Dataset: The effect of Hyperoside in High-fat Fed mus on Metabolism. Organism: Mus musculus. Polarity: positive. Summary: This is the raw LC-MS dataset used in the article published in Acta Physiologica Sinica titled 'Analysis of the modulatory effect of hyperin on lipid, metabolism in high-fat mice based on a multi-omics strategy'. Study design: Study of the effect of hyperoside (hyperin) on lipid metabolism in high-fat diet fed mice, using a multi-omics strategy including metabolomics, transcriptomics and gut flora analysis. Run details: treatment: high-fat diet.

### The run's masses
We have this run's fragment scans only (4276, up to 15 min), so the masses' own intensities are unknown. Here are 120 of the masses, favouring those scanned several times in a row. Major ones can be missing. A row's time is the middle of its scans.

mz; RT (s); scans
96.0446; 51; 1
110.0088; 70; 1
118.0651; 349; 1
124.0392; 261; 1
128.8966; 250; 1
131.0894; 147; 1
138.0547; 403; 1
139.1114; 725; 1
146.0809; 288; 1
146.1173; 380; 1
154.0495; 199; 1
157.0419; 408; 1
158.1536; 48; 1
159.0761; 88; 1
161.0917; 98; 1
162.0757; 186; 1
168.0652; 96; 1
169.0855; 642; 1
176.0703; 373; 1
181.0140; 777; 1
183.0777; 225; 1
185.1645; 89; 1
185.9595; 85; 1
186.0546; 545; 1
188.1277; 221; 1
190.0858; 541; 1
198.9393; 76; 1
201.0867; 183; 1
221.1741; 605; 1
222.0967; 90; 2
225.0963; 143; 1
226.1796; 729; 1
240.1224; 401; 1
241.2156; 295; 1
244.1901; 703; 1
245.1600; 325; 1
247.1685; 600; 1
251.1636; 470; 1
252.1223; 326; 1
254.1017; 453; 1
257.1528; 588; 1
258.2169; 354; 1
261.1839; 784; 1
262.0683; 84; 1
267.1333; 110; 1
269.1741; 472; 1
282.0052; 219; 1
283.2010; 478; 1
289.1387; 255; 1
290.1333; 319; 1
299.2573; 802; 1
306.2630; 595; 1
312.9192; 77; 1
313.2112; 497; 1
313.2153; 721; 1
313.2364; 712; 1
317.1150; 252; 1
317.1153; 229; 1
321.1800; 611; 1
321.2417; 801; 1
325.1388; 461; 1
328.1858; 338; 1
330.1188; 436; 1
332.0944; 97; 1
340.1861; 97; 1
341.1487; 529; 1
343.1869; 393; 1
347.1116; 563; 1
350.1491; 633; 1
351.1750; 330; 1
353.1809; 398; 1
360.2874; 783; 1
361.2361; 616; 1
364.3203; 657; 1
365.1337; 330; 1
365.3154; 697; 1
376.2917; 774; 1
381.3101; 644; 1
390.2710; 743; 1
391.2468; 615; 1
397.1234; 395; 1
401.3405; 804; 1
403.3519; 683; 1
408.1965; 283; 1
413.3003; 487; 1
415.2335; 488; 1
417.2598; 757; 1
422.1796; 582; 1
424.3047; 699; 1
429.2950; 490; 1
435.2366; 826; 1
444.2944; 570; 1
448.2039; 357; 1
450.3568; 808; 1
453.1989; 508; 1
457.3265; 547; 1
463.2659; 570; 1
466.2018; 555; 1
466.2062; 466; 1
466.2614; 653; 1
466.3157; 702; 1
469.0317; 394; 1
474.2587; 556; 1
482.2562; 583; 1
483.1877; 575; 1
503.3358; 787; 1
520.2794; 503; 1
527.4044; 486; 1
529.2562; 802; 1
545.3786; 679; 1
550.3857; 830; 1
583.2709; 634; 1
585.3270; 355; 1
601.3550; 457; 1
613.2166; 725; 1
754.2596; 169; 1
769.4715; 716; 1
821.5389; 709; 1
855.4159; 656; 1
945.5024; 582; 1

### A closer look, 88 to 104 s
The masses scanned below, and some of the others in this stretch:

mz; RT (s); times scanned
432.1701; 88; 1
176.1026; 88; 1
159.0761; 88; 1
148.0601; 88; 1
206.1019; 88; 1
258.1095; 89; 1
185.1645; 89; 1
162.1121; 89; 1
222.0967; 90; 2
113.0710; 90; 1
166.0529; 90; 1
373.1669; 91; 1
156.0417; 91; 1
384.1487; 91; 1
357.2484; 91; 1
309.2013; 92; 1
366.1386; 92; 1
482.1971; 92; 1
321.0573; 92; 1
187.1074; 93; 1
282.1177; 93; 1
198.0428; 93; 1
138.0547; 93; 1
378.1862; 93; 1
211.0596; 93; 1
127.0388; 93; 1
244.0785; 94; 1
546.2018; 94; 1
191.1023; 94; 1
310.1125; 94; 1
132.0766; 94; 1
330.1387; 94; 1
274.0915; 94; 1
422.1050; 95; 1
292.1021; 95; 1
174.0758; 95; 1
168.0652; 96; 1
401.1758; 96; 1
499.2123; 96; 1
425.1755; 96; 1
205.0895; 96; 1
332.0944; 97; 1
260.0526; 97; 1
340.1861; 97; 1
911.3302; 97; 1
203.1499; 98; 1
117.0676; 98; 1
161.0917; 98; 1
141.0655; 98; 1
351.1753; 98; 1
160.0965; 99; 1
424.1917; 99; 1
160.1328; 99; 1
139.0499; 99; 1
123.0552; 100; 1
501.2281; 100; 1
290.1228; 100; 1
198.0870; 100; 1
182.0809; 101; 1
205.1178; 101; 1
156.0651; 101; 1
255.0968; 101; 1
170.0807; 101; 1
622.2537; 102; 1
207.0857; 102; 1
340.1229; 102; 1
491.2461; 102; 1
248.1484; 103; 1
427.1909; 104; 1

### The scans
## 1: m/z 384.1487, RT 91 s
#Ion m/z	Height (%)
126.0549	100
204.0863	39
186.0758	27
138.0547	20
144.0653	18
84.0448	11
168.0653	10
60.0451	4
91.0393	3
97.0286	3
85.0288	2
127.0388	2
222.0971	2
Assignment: Neutral formula C14H25NO11 ([M+H]+); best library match Gal.beta.1-4GlcNAc, SMILES CC(=O)NC1C(O)OC(CO)C(OC2OC(CO)C(O)C(O)C2O)C1O. Alternative with the same formula: Glycan Lacto-N-biose (CC(=O)NC1C(O)OC(CO)C(O)C1OC1OC(CO)C(O)C(O)C1O). Belongs to Organic oxygen compounds > Organooxygen compounds.
Peak formulas, by exact mass:
126.0549 C6H8NO2+
138.0547 C7H8NO2+
144.0653 C6H10NO3+
168.0653 C8H10NO3+
186.0758 C8H12NO4+
204.0863 C8H14NO5+

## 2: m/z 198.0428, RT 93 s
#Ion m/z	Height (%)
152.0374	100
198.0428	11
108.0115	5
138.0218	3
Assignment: Tentatively Tauropine, CC(NCCS(=O)(=O)O)C(=O)O (C5H11NO5S, [M+H]+). (p = 0.54). Likely class: Carboxylic acids and derivatives.
Structure candidates for C5H11NO5S [M+H]+, most likely first:
0.54 Tauropine, CC(NCCS(=O)(=O)O)C(=O)O
0.46 none of these
Peak formulas, by exact mass:
108.0115 C2H6NO2S+
152.0374 C4H10NO3S+
198.0428 C5H12NO5S+ precursor

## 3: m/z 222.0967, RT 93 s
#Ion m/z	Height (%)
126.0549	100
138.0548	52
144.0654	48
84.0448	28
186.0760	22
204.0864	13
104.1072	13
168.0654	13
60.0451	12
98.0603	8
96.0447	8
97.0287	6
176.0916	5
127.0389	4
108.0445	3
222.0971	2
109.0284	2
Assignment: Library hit: N-acetylglucosamine; C8H15NO6; [M+H]+; CC(O)=NC1C(O)OC(CO)C(O)C1O. The spectrum does not separate it from N-Acetyl-D-Mannosamine (CC(O)=NC(C=O)C(O)C(O)C(O)CO). Class: Organic oxygen compounds / Organooxygen compounds.
Peak formulas, by exact mass:
60.0451 C2H6NO+
84.0448 C4H6NO+
96.0447 C5H6NO+
97.0287 C5H5O2+
98.0603 C5H8NO+
108.0445 C6H6NO+
109.0284 C6H5O2+
126.0549 C6H8NO2+
127.0389 C6H7O3+
138.0548 C7H8NO2+
144.0654 C6H10NO3+
168.0654 C8H10NO3+
186.0760 C8H12NO4+
204.0864 C8H14NO5+
222.0971 C8H16NO6+ precursor

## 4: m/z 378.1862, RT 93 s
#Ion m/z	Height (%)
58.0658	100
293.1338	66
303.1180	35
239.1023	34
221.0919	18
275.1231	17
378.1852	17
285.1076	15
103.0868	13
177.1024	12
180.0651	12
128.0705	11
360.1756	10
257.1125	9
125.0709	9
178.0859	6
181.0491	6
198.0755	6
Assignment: Neutral losses: H2O to 360.1756. Fragments with one fitting formula: 128.0705 C6H10NO2+, 125.0709 C6H9N2O+, 103.0868 C4H11N2O+.

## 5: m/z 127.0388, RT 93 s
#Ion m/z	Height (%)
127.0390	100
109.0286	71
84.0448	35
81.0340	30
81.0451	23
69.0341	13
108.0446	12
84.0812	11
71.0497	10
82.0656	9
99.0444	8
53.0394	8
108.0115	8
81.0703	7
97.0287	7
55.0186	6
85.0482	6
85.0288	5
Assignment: Neutral losses: H2O to 109.0286, CO to 99.0444, CH2O2 to 81.0340, C2H2O3 to 53.0394. Fragments with one fitting formula: 109.0286 C6H5O2+, 99.0444 C5H7O2+, 97.0287 C5H5O2+, 85.0288 C4H5O2+, 81.0451 C4H5N2+, 81.0340 C5H5O+.

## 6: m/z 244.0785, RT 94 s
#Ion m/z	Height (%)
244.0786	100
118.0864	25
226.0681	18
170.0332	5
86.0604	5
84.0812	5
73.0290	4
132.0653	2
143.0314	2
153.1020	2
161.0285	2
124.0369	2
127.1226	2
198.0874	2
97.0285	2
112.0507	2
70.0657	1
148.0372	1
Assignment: Appears at about the same time as scan 3, and the two masses fit one molecule, C8H15NO6, as [M+H]+ there and [M+Na]+ here. So this ion is probably C8H15NNaO6+.
Peak formulas, by exact mass:
70.0657 C4H8N+
73.0290 C3H5O2+
84.0812 C5H10N+
86.0604 C4H8NO+
97.0285 C5H5O2+
118.0864 C5H12NO2+
124.0369 C4H7NNaO2+
132.0653 C5H10NO3+
143.0314 C4H8NaO4+
226.0681 C8H13NNaO5+
244.0786 C8H15NNaO6+ precursor

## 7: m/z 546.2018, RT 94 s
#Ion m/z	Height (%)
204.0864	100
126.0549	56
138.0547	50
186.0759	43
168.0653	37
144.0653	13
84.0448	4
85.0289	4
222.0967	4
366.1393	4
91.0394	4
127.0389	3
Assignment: Tentatively beta-Galp-(1->4)-Glcp-(1->3)-GalpNAc, CC(=O)NC1C(O)OC(CO)C(O)C1OC1OC(CO)C(OC2OC(CO)C(O)C(O)C2O)C(O)C1O or a related isomer (C20H35NO16, [M+H]+). (p = 0.52). Likely class: Organooxygen compounds.
Peak formulas, by exact mass:
84.0448 C4H6NO+
85.0289 C4H5O2+
126.0549 C6H8NO2+
138.0547 C7H8NO2+
144.0653 C6H10NO3+
168.0653 C8H10NO3+
186.0759 C8H12NO4+
204.0864 C8H14NO5+

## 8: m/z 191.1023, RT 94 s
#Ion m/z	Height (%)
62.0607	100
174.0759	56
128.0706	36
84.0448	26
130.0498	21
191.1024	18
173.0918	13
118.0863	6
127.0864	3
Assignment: Tentatively n5-(2-hydroxyethyl)-l-glutamine, NC(CCC(=O)NCCO)C(=O)O (C7H14N2O4, [M+H]+). (p = 0.65). Likely class: Carboxylic acids and derivatives.
Structure candidates for C7H14N2O4 [M+H]+, most likely first:
0.65 n5-(2-hydroxyethyl)-l-glutamine, NC(CCC(=O)NCCO)C(=O)O
0.12 2-amino-5-(2-aminoethoxy)-5-oxopentanoic acid, NCCOC(=O)CCC(N)C(=O)O
0.23 none of these
Peak formulas, by exact mass:
62.0607 C2H8NO+
84.0448 C4H6NO+
118.0863 C5H12NO2+
128.0706 C6H10NO2+
130.0498 C5H8NO3+
173.0918 C7H13N2O3+
174.0759 C7H12NO4+
191.1024 C7H15N2O4+ precursor

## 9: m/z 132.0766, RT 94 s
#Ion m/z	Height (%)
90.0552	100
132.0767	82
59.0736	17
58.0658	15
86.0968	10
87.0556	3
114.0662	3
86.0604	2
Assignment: Likely Creatine, CN(CC(=O)O)C(=N)N (C4H9N3O2, [M+H]+). (p = 0.88). Likely class: Carboxylic acids and derivatives.
Structure candidates for C4H9N3O2 [M+H]+, most likely first:
0.88 Creatine, CN(CC(=O)O)C(=N)N
0.12 none of these
Peak formulas, by exact mass:
58.0658 C3H8N+
90.0552 C3H8NO2+
132.0767 C4H10N3O2+ precursor

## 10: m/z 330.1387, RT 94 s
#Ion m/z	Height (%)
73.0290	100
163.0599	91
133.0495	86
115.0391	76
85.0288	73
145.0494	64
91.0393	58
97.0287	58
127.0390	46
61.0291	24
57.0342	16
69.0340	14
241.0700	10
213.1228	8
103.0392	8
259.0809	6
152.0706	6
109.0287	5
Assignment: C11H24NO10+; most likely C11H20O10 as [M+NH4]+. No structure assigned. (p = 0.99). Likely class: Organooxygen compounds.
Structure candidates for C11H20O10 [M+NH4]+, most likely first:
0.14 Vicianose, OC1COC(OCC2OC(O)C(O)C(O)C2O)C(O)C1O
0.07 Glcp-(1<->1)-Xylp, OCC1OC(OC2OCC(O)C(O)C2O)C(O)C(O)C1O
0.07 Galactose-beta-1,4-xylose, OCC1OC(OC2COC(O)C(O)C2O)C(O)C(O)C1O
0.04 sambubiose, OCC1OC(O)C(OC2OCC(O)C(O)C2O)C(O)C1O
0.04 beta-Gal-(1->3)-Ara, OCC1OC(OC2C(O)COC(O)C2O)C(O)C(O)C1O
0.64 none of these
Peak formulas, by exact mass:
57.0342 C3H5O+
61.0291 C2H5O2+
69.0340 C4H5O+
73.0290 C3H5O2+
85.0288 C4H5O2+
91.0393 C3H7O3+
97.0287 C5H5O2+
103.0392 C4H7O3+
109.0287 C6H5O2+
115.0391 C5H7O3+
127.0390 C6H7O3+
133.0495 C5H9O4+
145.0494 C6H9O4+
152.0706 C8H10NO2+
163.0599 C6H11O5+
241.0700 C11H13O6+
259.0809 C11H15O7+

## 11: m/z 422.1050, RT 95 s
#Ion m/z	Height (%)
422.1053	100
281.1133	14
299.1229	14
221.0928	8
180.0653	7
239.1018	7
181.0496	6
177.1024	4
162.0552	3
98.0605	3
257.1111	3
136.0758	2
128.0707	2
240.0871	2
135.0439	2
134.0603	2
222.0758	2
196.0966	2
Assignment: Elutes with scan 1, and together they fit one molecule, C14H25NO11, as [M+H]+ there and [M+K]+ here. The ion is then C14H25KNO11+.
Peak formulas, by exact mass:
98.0605 C5H8NO+
128.0707 C6H10NO2+
134.0603 C8H8NO+
135.0439 C8H7O2+
136.0758 C8H10NO+
162.0552 C9H8NO2+
180.0653 C9H10NO3+
181.0496 C9H9O4+
196.0966 C10H14NO3+
221.0928 C11H18KO2+
222.0758 C11H12NO4+
240.0871 C11H14NO5+
422.1053 C14H25KNO11+ precursor

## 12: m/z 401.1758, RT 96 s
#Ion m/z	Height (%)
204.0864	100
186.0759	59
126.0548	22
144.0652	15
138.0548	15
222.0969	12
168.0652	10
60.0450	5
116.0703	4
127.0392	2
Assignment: Appears at about the same time as scan 1, and the two masses fit one molecule, C14H25NO11, as [M+H]+ there and [M+NH4]+ here. Going by this scan only: [M+NH4]+ of C14H25NO11; probably Glycan Lacto-N-biose, CC(=O)NC1C(O)OC(CO)C(O)C1OC1OC(CO)C(O)C(O)C1O or a near isomer. (p = 0.88). Likely class: Organooxygen compounds.
Structure candidates for C14H25NO11 [M+NH4]+, most likely first:
0.48 Glycan Lacto-N-biose, CC(=O)NC1C(O)OC(CO)C(O)C1OC1OC(CO)C(O)C(O)C1O
0.07 Gal.beta.1-4GlcNAc, CC(=O)NC1C(O)OC(CO)C(OC2OC(CO)C(O)C(O)C2O)C1O
0.07 CC(=O)NC(C=O)C(OC1OC(CO)C(O)C(O)C1O)C(O)C(O)CO
0.05 CC(=O)NC1C(O)C(CO)OC(OC2(CO)OC(CO)C(O)C2O)C1O
0.05 beta-GalNAc-(1->4)-Gal, CC(=O)NC1C(OC2C(CO)OC(O)C(O)C2O)OC(CO)C(O)C1O
0.28 none of these
Peak formulas, by exact mass:
60.0450 C2H6NO+
116.0703 C5H10NO2+
126.0548 C6H8NO2+
138.0548 C7H8NO2+
144.0652 C6H10NO3+
168.0652 C8H10NO3+
186.0759 C8H12NO4+
204.0864 C8H14NO5+
222.0969 C8H16NO6+

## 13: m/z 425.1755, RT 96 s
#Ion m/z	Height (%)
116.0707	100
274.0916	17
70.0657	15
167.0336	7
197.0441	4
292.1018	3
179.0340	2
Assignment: Ion formula probably C16H29N2O11+. (p = 0.73).
Peak formulas, by exact mass:
70.0657 C4H8N+
116.0707 C5H10NO2+
167.0336 C8H7O4+
274.0916 C11H16NO7+

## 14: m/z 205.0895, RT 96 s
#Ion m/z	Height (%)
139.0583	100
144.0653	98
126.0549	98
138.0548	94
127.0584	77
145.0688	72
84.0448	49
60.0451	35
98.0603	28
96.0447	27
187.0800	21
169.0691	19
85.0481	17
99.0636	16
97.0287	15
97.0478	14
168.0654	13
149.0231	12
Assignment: Neutral losses: H2O to 187.0800, 2 H2O to 169.0691, C2H4O2 to 145.0688.

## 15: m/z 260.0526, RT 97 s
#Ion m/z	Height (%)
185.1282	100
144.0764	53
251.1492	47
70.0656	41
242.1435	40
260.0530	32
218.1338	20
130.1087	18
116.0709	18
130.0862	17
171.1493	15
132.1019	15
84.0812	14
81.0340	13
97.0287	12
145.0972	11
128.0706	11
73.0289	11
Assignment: Ion formula probably C8H15KNO6+. This ion alone may not settle the call. Some main peaks are unassigned, so the spectrum may be mixed.

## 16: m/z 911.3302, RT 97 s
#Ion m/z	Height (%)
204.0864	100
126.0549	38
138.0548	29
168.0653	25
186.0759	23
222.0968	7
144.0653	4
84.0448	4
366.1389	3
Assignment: C34H59N2O26+; most likely C34H58N2O26 as [M+H]+. No structure assigned. (p = 0.93). Likely class: Organooxygen compounds.
Structure candidates for C34H58N2O26 [M+H]+, most likely first:
0.06 CC(=O)NC1C(O)OC(CO)C(OC2OC(CO)C(OC3OC(COC4OC(CO)C(OC5OC(CO)C(O)C(O)C5O)C(O)C4O)C(O)C(O)C3O)C(O)C2NC(C)=O)C1O
0.06 CC(=O)NC1C(O)OC(CO)C(OC2OC(COC3OC(CO)C(OC4OC(CO)C(O)C(OC5OC(CO)C(O)C(O)C5O)C4O)C(O)C3NC(C)=O)C(O)C(O)C2O)C1O
0.04 Glycan Man3a, CC(=O)NC1C(O)OC(CO)C(OC2OC(CO)C(OC3OC(COC4OC(CO)C(O)C(O)C4O)C(O)C(OC4OC(CO)C(O)C(O)C4O)C3O)C(O)C2NC(C)=O)C1O
0.04 CC(=O)NC1C(O)OC(CO)C(OC2OC(COC3OC(CO)C(OC4OC(CO)C(O)C(O)C4O)C(O)C3NC(C)=O)C(O)C(OC3OC(CO)C(O)C(O)C3O)C2O)C1O (in silico)
0.03 CC(=O)NC1C(O)OC(CO)C(OC2OC(CO)C(O)C(OC3OC(CO)C(OC4OC(CO)C(O)C(OC5OC(CO)C(O)C(O)C5O)C4O)C(O)C3NC(C)=O)C2O)C1O
0.77 none of these
Peak formulas, by exact mass:
84.0448 C4H6NO+
126.0549 C6H8NO2+
138.0548 C7H8NO2+
144.0653 C6H10NO3+
168.0653 C8H10NO3+
186.0759 C8H12NO4+
204.0864 C8H14NO5+
222.0968 C8H16NO6+

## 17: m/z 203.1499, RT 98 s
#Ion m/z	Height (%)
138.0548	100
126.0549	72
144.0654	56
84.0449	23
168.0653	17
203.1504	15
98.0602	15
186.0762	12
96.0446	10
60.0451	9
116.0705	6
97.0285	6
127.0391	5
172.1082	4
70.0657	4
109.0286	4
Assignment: Ion formula probably C8H19N4O2+. This spectrum alone may not be enough to confirm it. Some main peaks are unassigned, so the spectrum may be mixed.

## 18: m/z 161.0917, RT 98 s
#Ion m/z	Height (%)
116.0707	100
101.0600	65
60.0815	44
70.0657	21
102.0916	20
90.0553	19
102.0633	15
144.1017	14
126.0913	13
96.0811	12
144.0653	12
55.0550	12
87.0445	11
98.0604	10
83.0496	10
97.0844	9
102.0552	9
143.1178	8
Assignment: C6H13N2O3+; most likely C6H12N2O3 as [M+H]+. No structure assigned. (p = 0.85).
Structure candidates for C6H12N2O3 [M+H]+, most likely first:
0.15 alanyl-L-alanine, CC(N)C(=O)NC(C)C(=O)O
0.04 beta-Ala-Ala, CC(NC(=O)CCN)C(=O)O
0.81 none of these
Peak formulas, by exact mass:
55.0550 C4H7+
60.0815 C3H10N+
70.0657 C4H8N+
83.0496 C5H7O+
87.0445 C4H7O2+
90.0553 C3H8NO2+
98.0604 C5H8NO+
101.0600 C5H9O2+
102.0552 C4H8NO2+
102.0916 C5H12NO+
116.0707 C5H10NO2+
144.0653 C6H10NO3+

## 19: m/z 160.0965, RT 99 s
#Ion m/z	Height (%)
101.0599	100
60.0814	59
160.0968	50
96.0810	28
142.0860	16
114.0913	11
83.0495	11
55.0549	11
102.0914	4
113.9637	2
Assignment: Tentatively C2:0 N-Acyl 5-aminovaleric acid, CC(=O)NCCCCC(=O)O (C7H13NO3, [M+H]+). (p = 0.54). Likely class: Fatty Acyls.
Structure candidates for C7H13NO3 [M+H]+, most likely first:
0.54 C2:0 N-Acyl 5-aminovaleric acid, CC(=O)NCCCCC(=O)O
0.46 none of these
Peak formulas, by exact mass:
55.0549 C4H7+
60.0814 C3H10N+
83.0495 C5H7O+
96.0810 C6H10N+
101.0599 C5H9O2+
114.0913 C6H12NO+
142.0860 C7H12NO2+
160.0968 C7H14NO3+ precursor

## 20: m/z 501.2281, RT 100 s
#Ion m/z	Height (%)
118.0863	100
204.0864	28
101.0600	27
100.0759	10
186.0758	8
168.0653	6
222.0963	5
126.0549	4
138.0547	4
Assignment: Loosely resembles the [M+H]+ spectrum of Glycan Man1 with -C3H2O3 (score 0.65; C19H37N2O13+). Candidate ion formulas, none certain: C19H37N2O13+, score 0.78. Under C19H37N2O13+: peaks explained: 222.0963 C8H16NO6+, 204.0864 C8H14NO5+, 186.0758 C8H12NO4+, 168.0653 C8H10NO3+, 126.0549 C6H8NO2+, 118.0863 C5H12NO2+, 101.0600 C5H9O2+, 100.0759 C5H10NO+.

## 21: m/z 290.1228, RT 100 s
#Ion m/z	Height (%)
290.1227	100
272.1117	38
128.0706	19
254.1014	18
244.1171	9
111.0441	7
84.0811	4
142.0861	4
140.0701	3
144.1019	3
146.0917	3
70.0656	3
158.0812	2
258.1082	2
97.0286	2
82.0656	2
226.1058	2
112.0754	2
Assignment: Composition C12H20NO7+; not identified further. (p = 0.99).
Peak formulas, by exact mass:
70.0656 C4H8N+
82.0656 C5H8N+
84.0811 C5H10N+
97.0286 C5H5O2+
111.0441 C6H7O2+
112.0754 C6H10NO+
128.0706 C6H10NO2+
140.0701 C7H10NO2+
142.0861 C7H12NO2+
144.1019 C7H14NO2+
158.0812 C7H12NO3+
244.1171 C11H18NO5+
254.1014 C12H16NO5+
290.1227 C12H20NO7+ precursor

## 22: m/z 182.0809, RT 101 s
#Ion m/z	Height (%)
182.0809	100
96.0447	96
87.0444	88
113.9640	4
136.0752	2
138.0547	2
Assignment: Composition C9H12NO3+; not identified further. (p = 1.00).
Structure candidates for C9H11NO3 [M+H]+, most likely first:
0.06 4-(4-oxo-1-pyridinyl)butanoic acid, O=C(O)CCCn1ccc(=O)cc1
0.04 4-(2-oxo-1-pyridinyl)butanoic acid, O=C(O)CCCn1ccccc1=O
0.04 O=C([O-])CCC[n+]1cccc(O)c1 (in silico)
0.86 none of these
Peak formulas, by exact mass:
87.0444 C4H7O2+
96.0447 C5H6NO+
182.0809 C9H12NO3+ precursor

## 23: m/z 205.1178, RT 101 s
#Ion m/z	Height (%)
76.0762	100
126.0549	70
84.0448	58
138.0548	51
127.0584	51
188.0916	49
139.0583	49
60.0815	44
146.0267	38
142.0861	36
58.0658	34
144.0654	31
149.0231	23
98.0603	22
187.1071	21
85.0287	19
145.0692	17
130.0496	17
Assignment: C8H17N2O4+; most likely C8H16N2O4 as [M+H]+. No structure assigned. (p = 0.92). Likely class: Carboxylic acids and derivatives.
Structure candidates for C8H16N2O4 [M+H]+, most likely first:
0.37 gamma-glutamyl-alaninol, CC(CO)NC(=O)CCC(N)C(=O)O
0.03 2-amino-5-(3-hydroxypropylamino)-5-oxopentanoic acid, NC(CCC(=O)NCCCO)C(=O)O (in silico)
0.60 none of these
Peak formulas, by exact mass:
58.0658 C3H8N+
60.0815 C3H10N+
76.0762 C3H10NO+
84.0448 C4H6NO+
85.0287 C4H5O2+
98.0603 C5H8NO+
126.0549 C6H8NO2+
130.0496 C5H8NO3+
138.0548 C7H8NO2+
142.0861 C7H12NO2+
144.0654 C6H10NO3+
187.1071 C8H15N2O3+
188.0916 C8H14NO4+

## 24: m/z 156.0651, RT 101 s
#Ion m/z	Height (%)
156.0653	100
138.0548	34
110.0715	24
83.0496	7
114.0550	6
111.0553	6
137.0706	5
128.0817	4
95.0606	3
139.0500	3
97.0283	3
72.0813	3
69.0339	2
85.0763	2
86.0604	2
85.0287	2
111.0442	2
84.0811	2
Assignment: Composition C7H10NO3+; not identified further. (p = 0.96).
Peak formulas, by exact mass:
69.0339 C4H5O+
72.0813 C4H10N+
83.0496 C5H7O+
84.0811 C5H10N+
85.0287 C4H5O2+
86.0604 C4H8NO+
97.0283 C5H5O2+
111.0442 C6H7O2+
114.0550 C5H8NO2+
138.0548 C7H8NO2+
156.0653 C7H10NO3+ precursor

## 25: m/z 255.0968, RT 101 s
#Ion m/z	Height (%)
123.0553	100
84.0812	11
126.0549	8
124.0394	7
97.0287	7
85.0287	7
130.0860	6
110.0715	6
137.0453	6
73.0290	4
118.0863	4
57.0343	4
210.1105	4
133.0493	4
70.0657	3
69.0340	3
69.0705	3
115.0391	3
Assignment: Formula C11H15N2O5, ion [M]+. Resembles Nicotinamide riboside (NC(=O)c1ccc[n+](C2OC(CO)C(O)C2O)c1) but not peak for peak; possibly an isomer. Belongs to Organic oxygen compounds / Organooxygen compounds.
Peak formulas, by exact mass:
57.0343 C3H5O+
69.0340 C4H5O+
73.0290 C3H5O2+
85.0287 C4H5O2+
97.0287 C5H5O2+
115.0391 C5H7O3+
123.0553 C6H7N2O+
133.0493 C5H9O4+

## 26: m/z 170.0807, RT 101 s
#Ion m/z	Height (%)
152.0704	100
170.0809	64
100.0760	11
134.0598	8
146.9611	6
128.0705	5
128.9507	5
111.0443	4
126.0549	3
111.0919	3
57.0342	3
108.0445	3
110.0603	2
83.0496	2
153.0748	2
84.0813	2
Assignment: Likely pyridoxine, Cc1ncc(CO)c(CO)c1O (C8H11NO3, [M+H]+). (p = 0.77).
Structure candidates for C8H11NO3 [M+H]+, most likely first:
0.77 pyridoxine, Cc1ncc(CO)c(CO)c1O
0.23 none of these
Peak formulas, by exact mass:
100.0760 C5H10NO+
128.0705 C6H10NO2+
134.0598 C8H8NO+
152.0704 C8H10NO2+
170.0809 C8H12NO3+ precursor

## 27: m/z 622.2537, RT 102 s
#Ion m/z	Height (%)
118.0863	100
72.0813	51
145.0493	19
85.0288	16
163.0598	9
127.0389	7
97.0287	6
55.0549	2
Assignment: Fragments with one fitting formula: 163.0598 C6H11O5+, 145.0493 C6H9O4+, 127.0389 C6H7O3+, 118.0863 C5H12NO2+, 97.0287 C5H5O2+, 85.0288 C4H5O2+.

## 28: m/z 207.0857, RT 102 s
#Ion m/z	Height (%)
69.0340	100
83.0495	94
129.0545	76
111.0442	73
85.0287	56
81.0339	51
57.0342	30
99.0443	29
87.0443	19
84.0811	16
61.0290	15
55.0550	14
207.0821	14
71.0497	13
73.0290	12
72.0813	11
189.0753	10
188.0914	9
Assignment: Neutral losses: H2O to 189.0753, C6H10O4 to 61.0290. Fragments with one fitting formula: 129.0545 C6H9O3+, 99.0443 C5H7O2+, 87.0443 C4H7O2+, 85.0287 C4H5O2+, 84.0811 C5H10N+, 83.0495 C5H7O+, 81.0339 C5H5O+. Often a marker: 84.0811 (lysine or pipecolate immonium); isomers are possible.

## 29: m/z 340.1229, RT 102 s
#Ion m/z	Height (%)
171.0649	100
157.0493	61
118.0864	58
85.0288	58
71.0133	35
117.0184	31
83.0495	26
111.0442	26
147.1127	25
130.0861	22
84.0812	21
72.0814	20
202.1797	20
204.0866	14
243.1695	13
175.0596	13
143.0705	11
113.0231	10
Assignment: Ion formula probably C12H22NO10+. (p = 0.78).
Peak formulas, by exact mass:
71.0133 C3H3O2+
83.0495 C5H7O+
85.0288 C4H5O2+
111.0442 C6H7O2+
113.0231 C5H5O3+
117.0184 C4H5O4+
143.0705 C7H11O3+
157.0493 C7H9O4+
171.0649 C8H11O4+
175.0596 C7H11O5+
204.0866 C8H14NO5+

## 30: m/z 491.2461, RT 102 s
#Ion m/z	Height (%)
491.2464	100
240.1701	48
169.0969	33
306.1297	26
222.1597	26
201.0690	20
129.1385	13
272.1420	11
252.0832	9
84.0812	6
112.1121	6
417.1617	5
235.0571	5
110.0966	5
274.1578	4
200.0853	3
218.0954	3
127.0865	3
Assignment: Fragments with one fitting formula: 169.0969 C8H13N2O2+, 129.1385 C7H17N2+, 127.0865 C6H11N2O+, 112.1121 C7H14N+, 110.0966 C7H12N+, 84.0812 C5H10N+.

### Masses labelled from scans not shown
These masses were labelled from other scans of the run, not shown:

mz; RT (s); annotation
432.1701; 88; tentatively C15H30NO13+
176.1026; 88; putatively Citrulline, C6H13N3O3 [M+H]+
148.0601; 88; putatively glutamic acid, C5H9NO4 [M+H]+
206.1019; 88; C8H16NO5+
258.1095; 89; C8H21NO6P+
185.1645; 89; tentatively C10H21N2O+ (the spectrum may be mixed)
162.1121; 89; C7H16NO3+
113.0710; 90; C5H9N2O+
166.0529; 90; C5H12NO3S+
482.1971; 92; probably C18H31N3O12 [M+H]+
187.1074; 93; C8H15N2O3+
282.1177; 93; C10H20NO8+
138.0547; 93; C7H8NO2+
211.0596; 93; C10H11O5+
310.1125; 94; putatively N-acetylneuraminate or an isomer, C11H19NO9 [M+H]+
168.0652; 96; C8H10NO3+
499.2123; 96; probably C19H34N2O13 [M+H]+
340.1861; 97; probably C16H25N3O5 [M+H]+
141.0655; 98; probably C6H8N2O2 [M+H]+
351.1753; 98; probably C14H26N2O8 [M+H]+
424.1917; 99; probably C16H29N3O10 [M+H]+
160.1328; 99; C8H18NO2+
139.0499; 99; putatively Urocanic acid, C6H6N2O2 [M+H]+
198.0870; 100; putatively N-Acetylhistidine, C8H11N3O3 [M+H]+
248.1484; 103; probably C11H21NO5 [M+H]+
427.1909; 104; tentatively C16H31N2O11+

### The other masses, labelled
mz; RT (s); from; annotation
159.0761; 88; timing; probably [M+H-NH3]+ of the molecule that gives 176.1026 (putatively Citrulline)
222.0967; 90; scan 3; putatively N-acetylglucosamine or an isomer, C8H15NO6 [M+H]+
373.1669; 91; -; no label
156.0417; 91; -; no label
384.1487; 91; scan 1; putatively Gal.beta.1-4GlcNAc or an isomer, C14H25NO11 [M+H]+
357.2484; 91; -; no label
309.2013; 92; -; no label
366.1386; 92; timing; probably [M+H-H2O]+ of the molecule that gives 384.1487 (putatively Gal.beta.1-4GlcNAc or an isomer)
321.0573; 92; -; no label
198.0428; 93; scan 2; tentatively Tauropine, C5H11NO5S [M+H]+
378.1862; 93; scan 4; no label
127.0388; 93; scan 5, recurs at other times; no label (perhaps background, or a peak's tail)
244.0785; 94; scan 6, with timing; probably [M+Na]+ of the molecule that gives 222.0967 (putatively N-acetylglucosamine or an isomer)
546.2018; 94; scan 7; tentatively beta-Galp-(1->4)-Glcp-(1->3)-GalpNAc or an isomer, C20H35NO16 [M+H]+
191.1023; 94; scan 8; tentatively n5-(2-hydroxyethyl)-l-glutamine, C7H14N2O4 [M+H]+
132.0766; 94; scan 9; likely Creatine, C4H9N3O2 [M+H]+
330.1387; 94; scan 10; probably C11H20O10 [M+NH4]+
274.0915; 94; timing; probably [M+H-2H2O]+ of the molecule that gives 310.1125 (putatively N-acetylneuraminate or an isomer)
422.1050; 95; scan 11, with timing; probably [M+K]+ of the molecule that gives 384.1487 (putatively Gal.beta.1-4GlcNAc or an isomer)
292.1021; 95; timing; probably [M+H-H2O]+ of the molecule that gives 310.1125 (putatively N-acetylneuraminate or an isomer)
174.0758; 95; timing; probably [M+H-NH3]+ of the molecule that gives 191.1023 (tentatively n5-(2-hydroxyethyl)-l-glutamine)
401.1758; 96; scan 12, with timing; likely Glycan Lacto-N-biose or an isomer, C14H25NO11 [M+NH4]+, though it may just be [M+NH4]+ of the molecule that gives 384.1487 (putatively Gal.beta.1-4GlcNAc or an isomer)
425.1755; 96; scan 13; tentatively C16H29N2O11+
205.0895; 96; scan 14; no label
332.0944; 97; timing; probably [M+Na]+ of the molecule that gives 310.1125 (putatively N-acetylneuraminate or an isomer)
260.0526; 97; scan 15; tentatively C8H15KNO6+ (the spectrum may be mixed)
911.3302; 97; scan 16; probably C34H58N2O26 [M+H]+
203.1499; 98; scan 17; tentatively C8H19N4O2+ (the spectrum may be mixed)
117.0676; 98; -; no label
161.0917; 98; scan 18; probably C6H12N2O3 [M+H]+
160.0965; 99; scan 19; tentatively C2:0 N-Acyl 5-aminovaleric acid, C7H13NO3 [M+H]+
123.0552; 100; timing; probably [M+H-H2O]+ of the molecule that gives 141.0655 (C6H8N2O2)
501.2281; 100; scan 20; no label
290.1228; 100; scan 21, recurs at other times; C12H20NO7+ (perhaps background, or a peak's tail)
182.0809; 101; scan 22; C9H12NO3+
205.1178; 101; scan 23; probably C8H16N2O4 [M+H]+
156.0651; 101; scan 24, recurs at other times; C7H10NO3+ (perhaps background, or a peak's tail)
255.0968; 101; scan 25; tentatively Nicotinamide riboside or an isomer, C11H15N2O5 [M]+
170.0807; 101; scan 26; likely pyridoxine, C8H11NO3 [M+H]+
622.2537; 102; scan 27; no label
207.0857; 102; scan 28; no label
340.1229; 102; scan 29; tentatively C12H22NO10+
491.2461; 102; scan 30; no label

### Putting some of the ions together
- At 88 s, 2 masses probably come from one molecule, putatively Citrulline (C6H13N3O3): 176.1026 [M+H]+ and 159.0761 [M+H-NH3]+.
- At 90 s, 2 masses probably come from one molecule, putatively N-acetylglucosamine or an isomer (C8H15NO6): 222.0967 [M+H]+ and 244.0785 [M+Na]+.
- At 91 s, 3 masses probably come from one molecule, putatively Gal.beta.1-4GlcNAc or an isomer (C14H25NO11): 384.1487 [M+H]+, 422.1050 [M+K]+ and 366.1386 [M+H-H2O]+.
- At 94 s, 2 masses probably come from one molecule, tentatively n5-(2-hydroxyethyl)-l-glutamine (C7H14N2O4): 191.1023 [M+H]+ and 174.0758 [M+H-NH3]+.
- At 94 s, 4 masses probably come from one molecule, putatively N-acetylneuraminate or an isomer (C11H19NO9): 310.1125 [M+H]+, 332.0944 [M+Na]+, 292.1021 [M+H-H2O]+ and 274.0915 [M+H-2H2O]+.
- At 98 s, 2 masses probably come from one molecule, C6H8N2O2: 141.0655 [M+H]+ and 123.0552 [M+H-H2O]+.